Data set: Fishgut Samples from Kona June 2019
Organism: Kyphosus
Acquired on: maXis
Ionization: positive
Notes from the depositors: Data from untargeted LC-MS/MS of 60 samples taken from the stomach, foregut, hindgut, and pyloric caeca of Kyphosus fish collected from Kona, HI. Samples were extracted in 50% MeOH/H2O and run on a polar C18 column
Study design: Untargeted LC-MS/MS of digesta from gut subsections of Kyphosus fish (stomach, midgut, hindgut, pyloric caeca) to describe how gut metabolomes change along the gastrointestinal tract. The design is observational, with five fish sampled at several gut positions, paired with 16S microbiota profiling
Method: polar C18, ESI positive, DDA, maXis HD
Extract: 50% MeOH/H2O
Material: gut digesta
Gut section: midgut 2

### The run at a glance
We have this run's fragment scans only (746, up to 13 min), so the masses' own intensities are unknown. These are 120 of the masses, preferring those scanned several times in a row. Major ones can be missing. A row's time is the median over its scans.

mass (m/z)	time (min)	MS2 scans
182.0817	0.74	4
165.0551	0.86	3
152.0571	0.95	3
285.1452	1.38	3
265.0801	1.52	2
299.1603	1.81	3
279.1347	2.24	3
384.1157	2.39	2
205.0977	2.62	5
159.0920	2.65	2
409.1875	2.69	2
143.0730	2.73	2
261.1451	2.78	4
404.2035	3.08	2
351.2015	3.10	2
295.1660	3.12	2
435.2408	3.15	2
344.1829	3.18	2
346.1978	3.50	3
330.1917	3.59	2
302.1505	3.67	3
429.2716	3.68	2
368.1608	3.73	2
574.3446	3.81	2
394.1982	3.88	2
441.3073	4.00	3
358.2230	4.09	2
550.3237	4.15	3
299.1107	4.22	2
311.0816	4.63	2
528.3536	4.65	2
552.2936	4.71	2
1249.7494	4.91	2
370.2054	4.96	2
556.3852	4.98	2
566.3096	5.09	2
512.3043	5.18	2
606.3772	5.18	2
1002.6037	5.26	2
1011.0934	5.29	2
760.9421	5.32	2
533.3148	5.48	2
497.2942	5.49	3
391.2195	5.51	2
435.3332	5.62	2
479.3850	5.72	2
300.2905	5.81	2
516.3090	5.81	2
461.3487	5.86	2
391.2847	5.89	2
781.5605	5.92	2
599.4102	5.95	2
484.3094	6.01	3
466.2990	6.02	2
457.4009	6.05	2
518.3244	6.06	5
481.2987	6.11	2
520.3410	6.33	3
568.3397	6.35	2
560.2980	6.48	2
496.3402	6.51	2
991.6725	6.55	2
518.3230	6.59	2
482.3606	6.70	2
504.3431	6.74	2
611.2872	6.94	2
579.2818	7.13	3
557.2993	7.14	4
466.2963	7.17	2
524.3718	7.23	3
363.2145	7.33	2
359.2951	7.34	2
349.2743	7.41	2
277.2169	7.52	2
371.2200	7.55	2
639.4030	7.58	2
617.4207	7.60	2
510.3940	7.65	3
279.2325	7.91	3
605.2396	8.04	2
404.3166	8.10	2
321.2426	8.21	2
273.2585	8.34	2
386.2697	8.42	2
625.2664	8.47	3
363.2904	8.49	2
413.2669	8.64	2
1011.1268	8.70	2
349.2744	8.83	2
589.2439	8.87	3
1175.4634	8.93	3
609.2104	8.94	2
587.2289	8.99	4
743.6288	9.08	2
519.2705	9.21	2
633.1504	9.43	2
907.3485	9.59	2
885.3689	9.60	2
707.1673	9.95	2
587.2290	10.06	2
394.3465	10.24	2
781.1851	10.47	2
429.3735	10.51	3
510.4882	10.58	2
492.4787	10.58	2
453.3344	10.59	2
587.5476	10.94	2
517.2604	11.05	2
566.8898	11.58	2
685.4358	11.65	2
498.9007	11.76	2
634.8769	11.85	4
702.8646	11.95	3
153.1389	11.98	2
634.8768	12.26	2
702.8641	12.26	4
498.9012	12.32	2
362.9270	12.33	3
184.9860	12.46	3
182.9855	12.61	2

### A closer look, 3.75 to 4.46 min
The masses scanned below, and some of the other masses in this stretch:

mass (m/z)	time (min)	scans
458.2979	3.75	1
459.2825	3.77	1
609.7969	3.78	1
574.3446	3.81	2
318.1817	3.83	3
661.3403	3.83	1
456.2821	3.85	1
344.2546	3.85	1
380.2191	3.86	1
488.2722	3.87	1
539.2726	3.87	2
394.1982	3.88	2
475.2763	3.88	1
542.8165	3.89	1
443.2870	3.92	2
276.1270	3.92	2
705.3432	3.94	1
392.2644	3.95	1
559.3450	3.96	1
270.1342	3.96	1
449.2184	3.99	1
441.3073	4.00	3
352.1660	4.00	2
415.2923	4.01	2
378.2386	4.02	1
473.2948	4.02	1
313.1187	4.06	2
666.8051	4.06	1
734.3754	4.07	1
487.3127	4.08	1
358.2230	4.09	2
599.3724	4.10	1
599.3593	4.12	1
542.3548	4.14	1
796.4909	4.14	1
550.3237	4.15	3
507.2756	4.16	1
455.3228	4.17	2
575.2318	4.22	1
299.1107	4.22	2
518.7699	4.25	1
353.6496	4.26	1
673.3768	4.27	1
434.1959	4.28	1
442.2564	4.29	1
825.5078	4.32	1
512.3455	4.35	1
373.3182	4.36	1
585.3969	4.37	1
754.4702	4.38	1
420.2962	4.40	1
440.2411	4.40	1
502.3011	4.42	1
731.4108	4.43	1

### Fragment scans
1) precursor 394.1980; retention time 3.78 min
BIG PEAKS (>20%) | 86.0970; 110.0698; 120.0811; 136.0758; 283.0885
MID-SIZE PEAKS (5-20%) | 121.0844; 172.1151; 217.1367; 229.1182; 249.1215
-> Tentative composition C19H28N3O6+.
Peaks:
  m/z 229.1182 C10H17N2O4+
  m/z 136.0758 C8H10NO+
  m/z 120.0811 C8H10N+
  m/z 86.0970 C5H12N+
Chance of each structure for C19H27N3O6 [M+H]+:
  Leu-Asp-Phe, CC(C)CC(N)C(=O)NC(CC(=O)O)C(=O)NC(Cc1ccccc1)C(=O)O, p=8%
  Phe-Asp-Ile, CCC(C)C(NC(=O)C(CC(=O)O)NC(=O)C(N)Cc1ccccc1)C(=O)O, p=7%
  Leu-Phe-Asp, CC(C)CC(N)C(=O)NC(Cc1ccccc1)C(=O)NC(CC(=O)O)C(=O)O, p=6%
  Phe-Leu-Asp, CC(C)CC(NC(=O)C(N)Cc1ccccc1)C(=O)NC(CC(=O)O)C(=O)O, p=5%
  Phe-Ile-Asp, CCC(C)C(NC(=O)C(N)Cc1ccccc1)C(=O)NC(CC(=O)O)C(=O)O, p=5%
  other, p=69%

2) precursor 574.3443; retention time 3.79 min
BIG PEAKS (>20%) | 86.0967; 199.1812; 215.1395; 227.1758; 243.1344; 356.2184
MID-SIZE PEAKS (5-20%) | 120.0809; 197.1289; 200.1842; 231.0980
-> Likely formula C26H47N5O9 ([M+H]+, ion C26H48N5O9+).
Peaks:
  m/z 356.2184 C17H30N3O5+
  m/z 243.1344 C11H19N2O4+
  m/z 231.0980 C9H15N2O5+
  m/z 227.1758 C12H23N2O2+
  m/z 215.1395 C10H19N2O3+
  m/z 199.1812 C11H23N2O+
  m/z 197.1289 C10H17N2O2+
  m/z 120.0809 C8H10N+
  m/z 86.0967 C5H12N+

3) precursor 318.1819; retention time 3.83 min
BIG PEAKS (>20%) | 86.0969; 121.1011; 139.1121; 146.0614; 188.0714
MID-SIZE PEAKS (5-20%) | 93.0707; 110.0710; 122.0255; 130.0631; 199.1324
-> Likely formula C17H23N3O3 ([M+H]+, ion C17H24N3O3+). Class: Carboxylic acids and derivatives.
Peaks:
  m/z 199.1324 C11H19O3+
  m/z 188.0714 C11H10NO2+
  m/z 139.1121 C9H15O+
  m/z 121.1011 C9H13+
  m/z 110.0710 C5H8N3+
  m/z 93.0707 C7H9+
  m/z 86.0969 C5H12N+

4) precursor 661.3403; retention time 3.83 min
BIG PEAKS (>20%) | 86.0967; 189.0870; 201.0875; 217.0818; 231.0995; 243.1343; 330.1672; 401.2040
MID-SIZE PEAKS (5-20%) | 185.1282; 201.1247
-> Low-mass fragments fit 86.0967 C5H12N+. Commonly read as 86.0967 (leucine or isoleucine immonium), though other structures fit.

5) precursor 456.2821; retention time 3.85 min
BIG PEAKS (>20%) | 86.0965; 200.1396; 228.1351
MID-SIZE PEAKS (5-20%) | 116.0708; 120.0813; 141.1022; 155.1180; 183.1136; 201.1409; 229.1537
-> Likely formula C21H37N5O6 ([M+H]+, ion C21H38N5O6+).
Peaks:
  m/z 228.1351 C10H18N3O3+
  m/z 200.1396 C9H18N3O2+
  m/z 183.1136 C9H15N2O2+
  m/z 155.1180 C8H15N2O+
  m/z 141.1022 C7H13N2O+
  m/z 120.0813 C8H10N+
  m/z 116.0708 C5H10NO2+
  m/z 86.0965 C5H12N+
Chance of each structure for C21H37N5O6 [M+H]+:
  CC(C)CC(NC(=O)C(N)CC(N)=O)C(=O)NC(CC(C)C)C(=O)N1CCCC1C(=O)O (in silico), p=5%
  CCC(C)C(NC(=O)C(N)CC(N)=O)C(=O)NC(CC(C)C)C(=O)N1CCCC1C(=O)O (in silico), p=4%
  CCC(C)C(NC(=O)C(CC(C)C)NC(=O)C(N)CC(N)=O)C(=O)N1CCCC1C(=O)O (in silico), p=3%
  other, p=88%

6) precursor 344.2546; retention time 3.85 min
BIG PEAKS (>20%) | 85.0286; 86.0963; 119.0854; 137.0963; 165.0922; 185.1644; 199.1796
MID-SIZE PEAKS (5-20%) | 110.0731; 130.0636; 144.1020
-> Likely formula C17H33N3O4 ([M+H]+, ion C17H34N3O4+).
Peaks:
  m/z 185.1644 C10H21N2O+
  m/z 165.0922 C10H13O2+
  m/z 144.1020 C7H14NO2+
  m/z 137.0963 C9H13O+
  m/z 119.0854 C9H11+
  m/z 86.0963 C5H12N+
  m/z 85.0286 C4H5O2+

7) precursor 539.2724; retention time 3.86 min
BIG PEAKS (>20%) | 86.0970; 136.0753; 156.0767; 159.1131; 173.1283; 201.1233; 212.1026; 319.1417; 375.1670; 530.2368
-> Low-mass fragments fit 159.1131 C7H15N2O2+, 156.0767 C6H10N3O2+, 86.0970 C5H12N+. Commonly read as 86.0970 (leucine or isoleucine immonium), though other structures fit.

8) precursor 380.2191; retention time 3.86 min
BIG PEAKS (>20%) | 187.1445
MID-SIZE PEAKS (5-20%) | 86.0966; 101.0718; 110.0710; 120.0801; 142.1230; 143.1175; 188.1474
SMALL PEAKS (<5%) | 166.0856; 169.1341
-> Likely formula C19H29N3O5 ([M+H]+, ion C19H30N3O5+). Class: Polypeptides.
Peaks:
  m/z 187.1445 C9H19N2O2+
  m/z 169.1341 C9H17N2O+
  m/z 166.0856 C9H12NO2+
  m/z 143.1175 C7H15N2O+
  m/z 142.1230 C8H16NO+
  m/z 120.0801 C8H10N+
  m/z 110.0710 C5H8N3+
  m/z 101.0718 C4H9N2O+
  m/z 86.0966 C5H12N+
Chance of each structure for C19H29N3O5 [M+H]+:
  Thr-Ile-Phe, CCC(C)C(NC(=O)C(N)C(C)O)C(=O)NC(Cc1ccccc1)C(=O)O, p=44%
  Thr-Leu-Phe, CC(C)CC(NC(=O)C(N)C(C)O)C(=O)NC(Cc1ccccc1)C(=O)O, p=7%
  other, p=49%

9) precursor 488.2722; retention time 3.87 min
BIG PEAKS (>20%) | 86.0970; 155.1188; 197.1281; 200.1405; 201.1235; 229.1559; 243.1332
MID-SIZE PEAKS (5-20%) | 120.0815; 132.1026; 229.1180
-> Tentative composition C21H38N5O8+.
Peaks:
  m/z 229.1559 C11H21N2O3+
  m/z 229.1180 C10H17N2O4+
  m/z 201.1235 C9H17N2O3+
  m/z 200.1405 C9H18N3O2+
  m/z 197.1281 C10H17N2O2+
  m/z 155.1188 C8H15N2O+
  m/z 132.1026 C6H14NO2+
  m/z 120.0815 C8H10N+
  m/z 86.0970 C5H12N+

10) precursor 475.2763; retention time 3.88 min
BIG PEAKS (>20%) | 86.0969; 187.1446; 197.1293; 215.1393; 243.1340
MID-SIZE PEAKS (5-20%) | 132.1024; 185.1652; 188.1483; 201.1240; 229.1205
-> Likely formula C21H38N4O8 ([M+H]+, ion C21H39N4O8+).
Peaks:
  m/z 243.1340 C11H19N2O4+
  m/z 229.1205 C13H15N3O+•
  m/z 215.1393 C10H19N2O3+
  m/z 201.1240 C9H17N2O3+
  m/z 197.1293 C10H17N2O2+
  m/z 187.1446 C9H19N2O2+
  m/z 185.1652 C10H21N2O+
  m/z 132.1024 C6H14NO2+
  m/z 86.0969 C5H12N+

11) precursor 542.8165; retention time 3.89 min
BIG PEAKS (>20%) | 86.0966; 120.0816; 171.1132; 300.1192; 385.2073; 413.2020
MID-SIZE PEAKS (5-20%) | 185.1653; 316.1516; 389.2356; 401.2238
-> Low-mass fragments fit 171.1132 C8H15N2O2+, 120.0816 C8H10N+, 86.0966 C5H12N+. Commonly read as 120.0816 (phenylalanine immonium), 86.0966 (leucine or isoleucine immonium), though other structures fit.

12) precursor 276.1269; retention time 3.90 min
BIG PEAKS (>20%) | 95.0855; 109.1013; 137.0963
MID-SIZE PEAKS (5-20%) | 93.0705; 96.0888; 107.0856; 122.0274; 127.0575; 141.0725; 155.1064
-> Composition C12H22NO4S+; not identified further. Class: Carboxylic acids and derivatives.
Peaks:
  m/z 155.1064 C9H15O2+
  m/z 141.0725 C8H13S+
  m/z 137.0963 C9H13O+
  m/z 127.0575 C7H11S+
  m/z 122.0274 C3H8NO2S+
  m/z 109.1013 C8H13+
  m/z 107.0856 C8H11+
  m/z 95.0855 C7H11+
  m/z 93.0705 C7H9+

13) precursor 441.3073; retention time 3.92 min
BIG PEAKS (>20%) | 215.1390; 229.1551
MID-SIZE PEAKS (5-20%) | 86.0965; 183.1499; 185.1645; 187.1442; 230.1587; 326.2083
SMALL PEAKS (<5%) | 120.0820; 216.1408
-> Likely formula C22H40N4O5 ([M+H]+, ion C22H41N4O5+).
Peaks:
  m/z 326.2083 C16H28N3O4+
  m/z 229.1551 C11H21N2O3+
  m/z 215.1390 C10H19N2O3+
  m/z 187.1442 C9H19N2O2+
  m/z 185.1645 C10H21N2O+
  m/z 183.1499 C10H19N2O+
  m/z 86.0965 C5H12N+

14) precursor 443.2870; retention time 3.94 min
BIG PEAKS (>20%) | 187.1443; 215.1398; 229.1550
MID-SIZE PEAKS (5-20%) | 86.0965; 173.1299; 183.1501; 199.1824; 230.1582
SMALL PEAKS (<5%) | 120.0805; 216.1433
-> Likely formula C21H38N4O6 ([M+H]+, ion C21H39N4O6+).
Peaks:
  m/z 229.1550 C11H21N2O3+
  m/z 215.1398 C10H19N2O3+
  m/z 187.1443 C9H19N2O2+
  m/z 183.1501 C10H19N2O+
  m/z 120.0805 C8H10N+
  m/z 86.0965 C5H12N+

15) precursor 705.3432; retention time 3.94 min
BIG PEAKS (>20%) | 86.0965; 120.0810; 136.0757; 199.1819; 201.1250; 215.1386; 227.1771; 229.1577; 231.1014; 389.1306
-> Low-mass fragments fit 120.0810 C8H10N+, 86.0965 C5H12N+. Commonly read as 120.0810 (phenylalanine immonium), 86.0965 (leucine or isoleucine immonium), though other structures fit.

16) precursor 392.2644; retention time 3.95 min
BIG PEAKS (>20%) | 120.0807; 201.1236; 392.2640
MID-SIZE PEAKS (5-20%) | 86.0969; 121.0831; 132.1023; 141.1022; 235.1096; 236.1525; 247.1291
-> Low-mass fragments fit 132.1023 C6H14NO2+, 120.0807 C8H10N+, 86.0969 C5H12N+. Commonly read as 120.0807 (phenylalanine immonium), though other structures fit.

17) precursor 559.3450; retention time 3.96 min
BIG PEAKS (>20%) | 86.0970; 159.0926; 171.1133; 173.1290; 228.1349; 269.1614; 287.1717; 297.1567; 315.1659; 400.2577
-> Likely formula C25H46N6O8 ([M+H]+, ion C25H47N6O8+). Class: Carboxylic acids and derivatives.
Peaks:
  m/z 315.1659 C13H23N4O5+
  m/z 297.1567 C13H21N4O4+
  m/z 287.1717 C12H23N4O4+
  m/z 228.1349 C10H18N3O3+
  m/z 173.1290 C8H17N2O2+
  m/z 171.1133 C8H15N2O2+
  m/z 159.0926 C10H11N2+
  m/z 86.0970 C5H12N+

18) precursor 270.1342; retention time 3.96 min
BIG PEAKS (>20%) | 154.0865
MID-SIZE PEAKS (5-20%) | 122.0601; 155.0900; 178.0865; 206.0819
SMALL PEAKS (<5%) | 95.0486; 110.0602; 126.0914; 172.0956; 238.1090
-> Composition C13H20NO5+; not identified further.
Peaks:
  m/z 206.0819 C11H12NO3+
  m/z 178.0865 C10H12NO2+ loss of C3H8O3
  m/z 154.0865 C8H12NO2+
  m/z 122.0601 C7H8NO+

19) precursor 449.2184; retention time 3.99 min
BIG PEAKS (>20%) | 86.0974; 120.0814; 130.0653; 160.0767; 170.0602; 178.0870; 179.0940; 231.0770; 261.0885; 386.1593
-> Low-mass fragments fit 130.0653 C9H8N+, 120.0814 C8H10N+, 86.0974 C5H12N+. Commonly read as 130.0653 (indole methylene), 120.0814 (phenylalanine immonium), 86.0974 (leucine or isoleucine immonium), though other structures fit.

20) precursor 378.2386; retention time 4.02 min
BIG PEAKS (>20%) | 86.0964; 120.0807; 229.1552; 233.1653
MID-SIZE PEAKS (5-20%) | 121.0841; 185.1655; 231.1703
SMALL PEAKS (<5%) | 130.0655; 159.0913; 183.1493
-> [M+H]+ of C20H31N3O4; a weak lead is Phe-Leu-Val, CC(C)CC(NC(=O)C(N)Cc1ccccc1)C(=O)NC(C(=O)O)C(C)C or something close to it.
Peaks:
  m/z 233.1653 C14H21N2O+
  m/z 231.1703 C11H23N2O3+
  m/z 229.1552 C11H21N2O3+
  m/z 185.1655 C10H21N2O+
  m/z 183.1493 C10H19N2O+
  m/z 159.0913 C10H11N2+
  m/z 120.0807 C8H10N+
  m/z 86.0964 C5H12N+

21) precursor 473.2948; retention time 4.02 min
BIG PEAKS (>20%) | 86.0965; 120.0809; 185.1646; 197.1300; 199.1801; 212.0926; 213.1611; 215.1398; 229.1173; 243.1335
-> Likely formula C22H40N4O7 ([M+H]+, ion C22H41N4O7+). A better scan would help confirm this.
Peaks:
  m/z 243.1335 C11H19N2O4+
  m/z 215.1398 C10H19N2O3+
  m/z 213.1611 C11H21N2O2+
  m/z 212.0926 C10H14NO4+
  m/z 199.1801 C11H23N2O+
  m/z 185.1646 C10H21N2O+
  m/z 120.0809 C8H10N+
  m/z 86.0965 C5H12N+

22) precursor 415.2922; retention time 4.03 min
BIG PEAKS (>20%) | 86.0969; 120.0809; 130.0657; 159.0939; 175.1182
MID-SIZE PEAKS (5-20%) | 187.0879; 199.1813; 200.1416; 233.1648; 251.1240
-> Likely formula C20H38N4O5 ([M+H]+, ion C20H39N4O5+). A better scan would help confirm this.
Peaks:
  m/z 199.1813 C11H23N2O+
  m/z 187.0879 C11H11N2O+
  m/z 130.0657 C9H8N+
  m/z 120.0809 C8H10N+
  m/z 86.0969 C5H12N+

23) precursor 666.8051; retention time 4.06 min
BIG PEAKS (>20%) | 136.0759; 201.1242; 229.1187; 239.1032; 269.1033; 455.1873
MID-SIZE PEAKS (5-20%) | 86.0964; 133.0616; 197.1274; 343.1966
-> Low-mass fragments fit 136.0759 C8H10NO+, 86.0964 C5H12N+. Commonly read as 136.0759 (tyrosine immonium), 86.0964 (leucine or isoleucine immonium), though other structures fit.

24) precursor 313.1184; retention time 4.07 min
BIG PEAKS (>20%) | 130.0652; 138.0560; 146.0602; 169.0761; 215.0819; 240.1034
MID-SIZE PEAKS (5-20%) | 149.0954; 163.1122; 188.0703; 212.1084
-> Likely formula C17H16N2O4 ([M+H]+, ion C17H17N2O4+).
Peaks:
  m/z 240.1034 C15H14NO2+ loss of C2H3NO2
  m/z 215.0819 C12H11N2O2+ loss of C5H6O2
  m/z 212.1084 C14H14NO+
  m/z 188.0703 C11H10NO2+
  m/z 169.0761 C11H9N2+
  m/z 149.0954 C10H13O+
  m/z 146.0602 C9H8NO+
  m/z 138.0560 C7H8NO2+
  m/z 130.0652 C9H8N+

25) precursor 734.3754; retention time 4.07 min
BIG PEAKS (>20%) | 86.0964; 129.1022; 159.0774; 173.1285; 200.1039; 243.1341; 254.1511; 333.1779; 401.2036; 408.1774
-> Low-mass fragments fit 86.0964 C5H12N+. Commonly read as 86.0964 (leucine or isoleucine immonium), though other structures fit.

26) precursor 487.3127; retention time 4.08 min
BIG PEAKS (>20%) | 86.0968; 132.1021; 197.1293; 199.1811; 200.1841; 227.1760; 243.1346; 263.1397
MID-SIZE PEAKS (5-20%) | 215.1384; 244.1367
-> Likely formula C23H42N4O7 ([M+H]+, ion C23H43N4O7+).
Peaks:
  m/z 263.1397 C14H19N2O3+
  m/z 243.1346 C11H19N2O4+
  m/z 227.1760 C12H23N2O2+
  m/z 215.1384 C10H19N2O3+
  m/z 199.1811 C11H23N2O+
  m/z 197.1293 C10H17N2O2+
  m/z 132.1021 C6H14NO2+
  m/z 86.0968 C5H12N+

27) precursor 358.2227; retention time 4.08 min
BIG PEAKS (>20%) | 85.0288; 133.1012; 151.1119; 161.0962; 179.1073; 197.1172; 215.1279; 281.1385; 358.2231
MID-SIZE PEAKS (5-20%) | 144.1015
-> acylcarnitine; CAR 11:2;O2; C18H31NO6; [M+H]+. Only the carbons, unsaturation and extra oxygens of the chain are known.
Peaks:
  m/z 358.2231 C18H32NO6+ precursor
  m/z 281.1385 C15H21O5+
  m/z 215.1279 C11H19O4+
  m/z 197.1172 C11H17O3+
  m/z 179.1073 C11H15O2+
  m/z 161.0962 C11H13O+
  m/z 151.1119 C10H15O+
  m/z 144.1015 C7H14NO2+
  m/z 133.1012 C10H13+
  m/z 85.0288 C4H5O2+

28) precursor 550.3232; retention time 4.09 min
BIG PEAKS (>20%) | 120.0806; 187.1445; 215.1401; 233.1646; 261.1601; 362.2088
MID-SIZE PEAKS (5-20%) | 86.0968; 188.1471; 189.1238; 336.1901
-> Likely formula C27H43N5O7 ([M+H]+, ion C27H44N5O7+). Class: Polypeptides.
Peaks:
  m/z 362.2088 C19H28N3O4+
  m/z 261.1601 C15H21N2O2+
  m/z 233.1646 C14H21N2O+
  m/z 215.1401 C10H19N2O3+
  m/z 189.1238 C8H17N2O3+
  m/z 187.1445 C9H19N2O2+
  m/z 120.0806 C8H10N+
  m/z 86.0968 C5H12N+

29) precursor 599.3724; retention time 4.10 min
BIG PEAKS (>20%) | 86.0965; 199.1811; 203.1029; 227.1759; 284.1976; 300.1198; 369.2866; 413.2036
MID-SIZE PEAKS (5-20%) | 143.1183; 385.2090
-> Low-mass fragments fit 143.1183 C7H15N2O+, 86.0965 C5H12N+. Commonly read as 86.0965 (leucine or isoleucine immonium), though other structures fit.

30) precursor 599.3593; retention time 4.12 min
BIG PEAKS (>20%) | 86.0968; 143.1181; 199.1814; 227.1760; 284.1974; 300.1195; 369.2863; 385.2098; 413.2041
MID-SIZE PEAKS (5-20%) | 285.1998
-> Low-mass fragments fit 143.1181 C7H15N2O+, 86.0968 C5H12N+. Commonly read as 86.0968 (leucine or isoleucine immonium), though other structures fit.

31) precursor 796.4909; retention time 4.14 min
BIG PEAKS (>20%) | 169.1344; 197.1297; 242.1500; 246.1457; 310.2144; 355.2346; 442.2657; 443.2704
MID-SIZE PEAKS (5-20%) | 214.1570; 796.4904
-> Low-mass fragments fit 169.1344 C9H17N2O+.

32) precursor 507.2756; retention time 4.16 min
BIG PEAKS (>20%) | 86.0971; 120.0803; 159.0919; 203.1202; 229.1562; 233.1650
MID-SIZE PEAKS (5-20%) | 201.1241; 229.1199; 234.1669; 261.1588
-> Low-mass fragments fit 159.0919 C10H11N2+, 120.0803 C8H10N+, 86.0971 C5H12N+. Commonly read as 159.0919 (tryptophan immonium), 120.0803 (phenylalanine immonium), 86.0971 (leucine or isoleucine immonium), though other structures fit.

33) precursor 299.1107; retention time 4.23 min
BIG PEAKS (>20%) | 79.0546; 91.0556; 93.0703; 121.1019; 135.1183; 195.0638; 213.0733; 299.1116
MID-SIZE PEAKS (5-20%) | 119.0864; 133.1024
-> [M+Na]+ of C12H20O7; best candidate, uncertain: 3R-[3R-(3R-Hydroxybutyryloxy)-butyryloxy)buteric acid, CC(O)CC(=O)OC(C)CC(=O)OC(C)CC(=O)O. A better scan would help confirm this.
Peaks:
  m/z 299.1116 C12H20NaO7+ precursor
  m/z 213.0733 C8H14NaO5+ loss of C4H6O2
  m/z 195.0638 C8H12NaO4+
  m/z 121.1019 C9H13+
  m/z 119.0864 C9H11+
  m/z 93.0703 C7H9+
  m/z 79.0546 C6H7+
Chance of each structure for C12H20O7 [M+Na]+:
  3R-[3R-(3R-Hydroxybutyryloxy)-butyryloxy)buteric acid, CC(O)CC(=O)OC(C)CC(=O)OC(C)CC(=O)O, p=66%
  other, p=34%

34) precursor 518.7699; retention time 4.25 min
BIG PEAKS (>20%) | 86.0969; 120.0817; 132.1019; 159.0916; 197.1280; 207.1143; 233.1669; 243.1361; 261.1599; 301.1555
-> Low-mass fragments fit 159.0916 C10H11N2+, 120.0817 C8H10N+, 86.0969 C5H12N+. Commonly read as 159.0916 (tryptophan immonium), 120.0817 (phenylalanine immonium), 86.0969 (leucine or isoleucine immonium), though other structures fit.

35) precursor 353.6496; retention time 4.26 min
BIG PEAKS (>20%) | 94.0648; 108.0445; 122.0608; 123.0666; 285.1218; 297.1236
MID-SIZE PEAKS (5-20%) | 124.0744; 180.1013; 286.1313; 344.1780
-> Low-mass fragments fit 122.0608 C7H8NO+, 94.0648 C6H8N+.

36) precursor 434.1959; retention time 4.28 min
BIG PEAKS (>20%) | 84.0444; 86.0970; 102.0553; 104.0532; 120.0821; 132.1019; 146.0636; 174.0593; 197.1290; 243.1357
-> Likely formula C18H31N3O7S ([M+H]+, ion C18H32N3O7S+). Class: Carboxylic acids and derivatives.
Peaks:
  m/z 197.1290 C10H17N2O2+
  m/z 174.0593 C7H12NO2S+
  m/z 146.0636 C6H12NOS+
  m/z 132.1019 C6H14NO2+
  m/z 104.0532 C4H10NS+
  m/z 102.0553 C4H8NO2+
  m/z 86.0970 C5H12N+
  m/z 84.0444 C4H6NO+
Chance of each structure for C18H31N3O7S [M+H]+:
  CSCCC(NC(C)=O)C(=O)NC(CCC(=O)O)C(=O)NC(CC(C)C)C(=O)O (in silico), p=17%
  CCC(C)C(NC(=O)C(CCC(=O)O)NC(=O)C(CCSC)NC(C)=O)C(=O)O (in silico), p=4%
  other, p=79%

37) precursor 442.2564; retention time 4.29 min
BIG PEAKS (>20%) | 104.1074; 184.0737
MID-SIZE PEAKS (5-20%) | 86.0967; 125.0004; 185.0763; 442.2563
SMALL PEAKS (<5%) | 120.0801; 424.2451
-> A weak lead: LPC 11:0;O, C19H40NO8P, [M+H]+.
Peaks:
  m/z 442.2563 C19H41NO8P+ precursor
  m/z 184.0737 C5H15NO4P+
  m/z 125.0004 C2H6O4P+
  m/z 104.1074 C5H14NO+
  m/z 86.0967 C5H12N+

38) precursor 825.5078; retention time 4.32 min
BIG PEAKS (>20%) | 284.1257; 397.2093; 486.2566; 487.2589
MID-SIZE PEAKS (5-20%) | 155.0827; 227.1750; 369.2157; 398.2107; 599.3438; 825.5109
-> Tentative composition C39H69N8O11+.
Peaks:
  m/z 825.5109 C39H69N8O11+ precursor
  m/z 486.2566 C21H36N5O8+
  m/z 227.1750 C12H23N2O2+
  m/z 155.0827 C7H11N2O2+

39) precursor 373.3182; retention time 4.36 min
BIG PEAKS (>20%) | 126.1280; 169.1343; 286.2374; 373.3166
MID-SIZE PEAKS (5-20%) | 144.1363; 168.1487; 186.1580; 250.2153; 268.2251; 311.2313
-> Ranked ion formulas (unconfirmed): C19H41N4O3+ 0.17. Low-mass fragments fit 169.1343 C9H17N2O+, 126.1280 C8H16N+.

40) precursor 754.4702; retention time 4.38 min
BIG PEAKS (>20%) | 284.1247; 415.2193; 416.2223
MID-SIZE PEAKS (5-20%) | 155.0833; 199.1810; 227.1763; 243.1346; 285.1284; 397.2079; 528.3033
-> Tentative composition C36H64N7O10+.
Peaks:
  m/z 528.3033 C24H42N5O8+
  m/z 415.2193 C18H31N4O7+
  m/z 227.1763 C12H23N2O2+
  m/z 199.1810 C11H23N2O+

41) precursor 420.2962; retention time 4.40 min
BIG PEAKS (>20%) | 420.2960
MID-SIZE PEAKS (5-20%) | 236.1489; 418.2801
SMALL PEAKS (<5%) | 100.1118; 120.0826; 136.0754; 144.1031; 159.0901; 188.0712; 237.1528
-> Low-mass fragments fit 100.1118 C6H14N+.

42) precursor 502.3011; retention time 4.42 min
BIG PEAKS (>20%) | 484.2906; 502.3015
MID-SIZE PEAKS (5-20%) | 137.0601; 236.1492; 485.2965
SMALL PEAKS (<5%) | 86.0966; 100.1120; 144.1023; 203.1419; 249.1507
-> Tentative composition C25H44NO9+.
Peaks:
  m/z 502.3015 C25H44NO9+ precursor
  m/z 484.2906 C25H42NO8+ loss of H2O
  m/z 249.1507 C18H19N+•
  m/z 236.1492 C10H22NO5+
  m/z 144.1023 C7H14NO2+
  m/z 137.0601 C8H9O2+
  m/z 100.1120 C6H14N+
  m/z 86.0966 C5H12N+

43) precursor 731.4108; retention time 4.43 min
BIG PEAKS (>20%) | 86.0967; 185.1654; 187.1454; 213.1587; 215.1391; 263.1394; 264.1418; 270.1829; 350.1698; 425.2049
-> Low-mass fragments fit 86.0967 C5H12N+. Commonly read as 86.0967 (leucine or isoleucine immonium), though other structures fit.

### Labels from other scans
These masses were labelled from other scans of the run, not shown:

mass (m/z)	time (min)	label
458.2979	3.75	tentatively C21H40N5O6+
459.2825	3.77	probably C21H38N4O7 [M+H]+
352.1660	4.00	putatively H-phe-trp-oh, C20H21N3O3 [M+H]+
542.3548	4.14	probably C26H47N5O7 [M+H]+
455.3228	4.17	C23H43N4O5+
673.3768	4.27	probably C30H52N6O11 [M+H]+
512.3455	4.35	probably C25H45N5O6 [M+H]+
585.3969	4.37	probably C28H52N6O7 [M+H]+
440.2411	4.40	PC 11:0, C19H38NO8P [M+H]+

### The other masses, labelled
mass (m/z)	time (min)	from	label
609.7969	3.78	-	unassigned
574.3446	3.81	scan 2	probably C26H47N5O9 [M+H]+
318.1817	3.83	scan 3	probably C17H23N3O3 [M+H]+
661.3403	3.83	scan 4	unassigned
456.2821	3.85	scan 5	probably C21H37N5O6 [M+H]+
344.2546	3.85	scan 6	probably C17H33N3O4 [M+H]+
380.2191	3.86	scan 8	probably C19H29N3O5 [M+H]+
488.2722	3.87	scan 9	tentatively C21H38N5O8+
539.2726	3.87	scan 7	unassigned
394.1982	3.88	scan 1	tentatively C19H28N3O6+
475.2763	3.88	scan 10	probably C21H38N4O8 [M+H]+
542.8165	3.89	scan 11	unassigned
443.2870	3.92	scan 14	probably C21H38N4O6 [M+H]+
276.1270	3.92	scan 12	C12H22NO4S+
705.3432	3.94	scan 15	unassigned
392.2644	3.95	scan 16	unassigned
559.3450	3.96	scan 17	probably C25H46N6O8 [M+H]+
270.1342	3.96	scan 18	C13H20NO5+
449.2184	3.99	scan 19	unassigned
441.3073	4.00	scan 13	probably C22H40N4O5 [M+H]+
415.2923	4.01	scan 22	probably C20H38N4O5 [M+H]+
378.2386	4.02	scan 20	tentatively Phe-Leu-Val or an isomer, C20H31N3O4 [M+H]+
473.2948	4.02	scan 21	probably C22H40N4O7 [M+H]+
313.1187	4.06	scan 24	probably C17H16N2O4 [M+H]+
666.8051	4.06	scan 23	unassigned
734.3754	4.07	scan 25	unassigned
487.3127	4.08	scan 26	probably C23H42N4O7 [M+H]+
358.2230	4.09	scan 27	CAR 11:2;O2, C18H31NO6 [M+H]+
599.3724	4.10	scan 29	unassigned
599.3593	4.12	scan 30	unassigned
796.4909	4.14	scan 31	unassigned
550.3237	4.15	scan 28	probably C27H43N5O7 [M+H]+
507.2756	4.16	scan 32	unassigned
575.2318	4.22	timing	probably [2M+Na]+ of the molecule that gives 299.1107 (C12H20O7)
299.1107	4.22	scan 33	tentatively 3R-[3R-(3R-Hydroxybutyryloxy)-butyryloxy)buteric acid, C12H20O7 [M+Na]+
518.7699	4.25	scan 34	unassigned
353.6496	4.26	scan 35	unassigned
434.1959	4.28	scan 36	probably C18H31N3O7S [M+H]+
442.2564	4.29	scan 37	tentatively LPC 11:0;O, C19H40NO8P [M+H]+
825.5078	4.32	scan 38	tentatively C39H69N8O11+
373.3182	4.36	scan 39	unassigned
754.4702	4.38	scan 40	tentatively C36H64N7O10+
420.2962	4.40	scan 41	unassigned
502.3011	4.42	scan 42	tentatively C25H44NO9+
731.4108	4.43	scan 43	unassigned

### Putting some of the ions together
- At 4.22 min, 2 masses probably come from one molecule, tentatively 3R-[3R-(3R-Hydroxybutyryloxy)-butyryloxy)buteric acid (C12H20O7): 299.1107 [M+Na]+ and 575.2318 [2M+Na]+.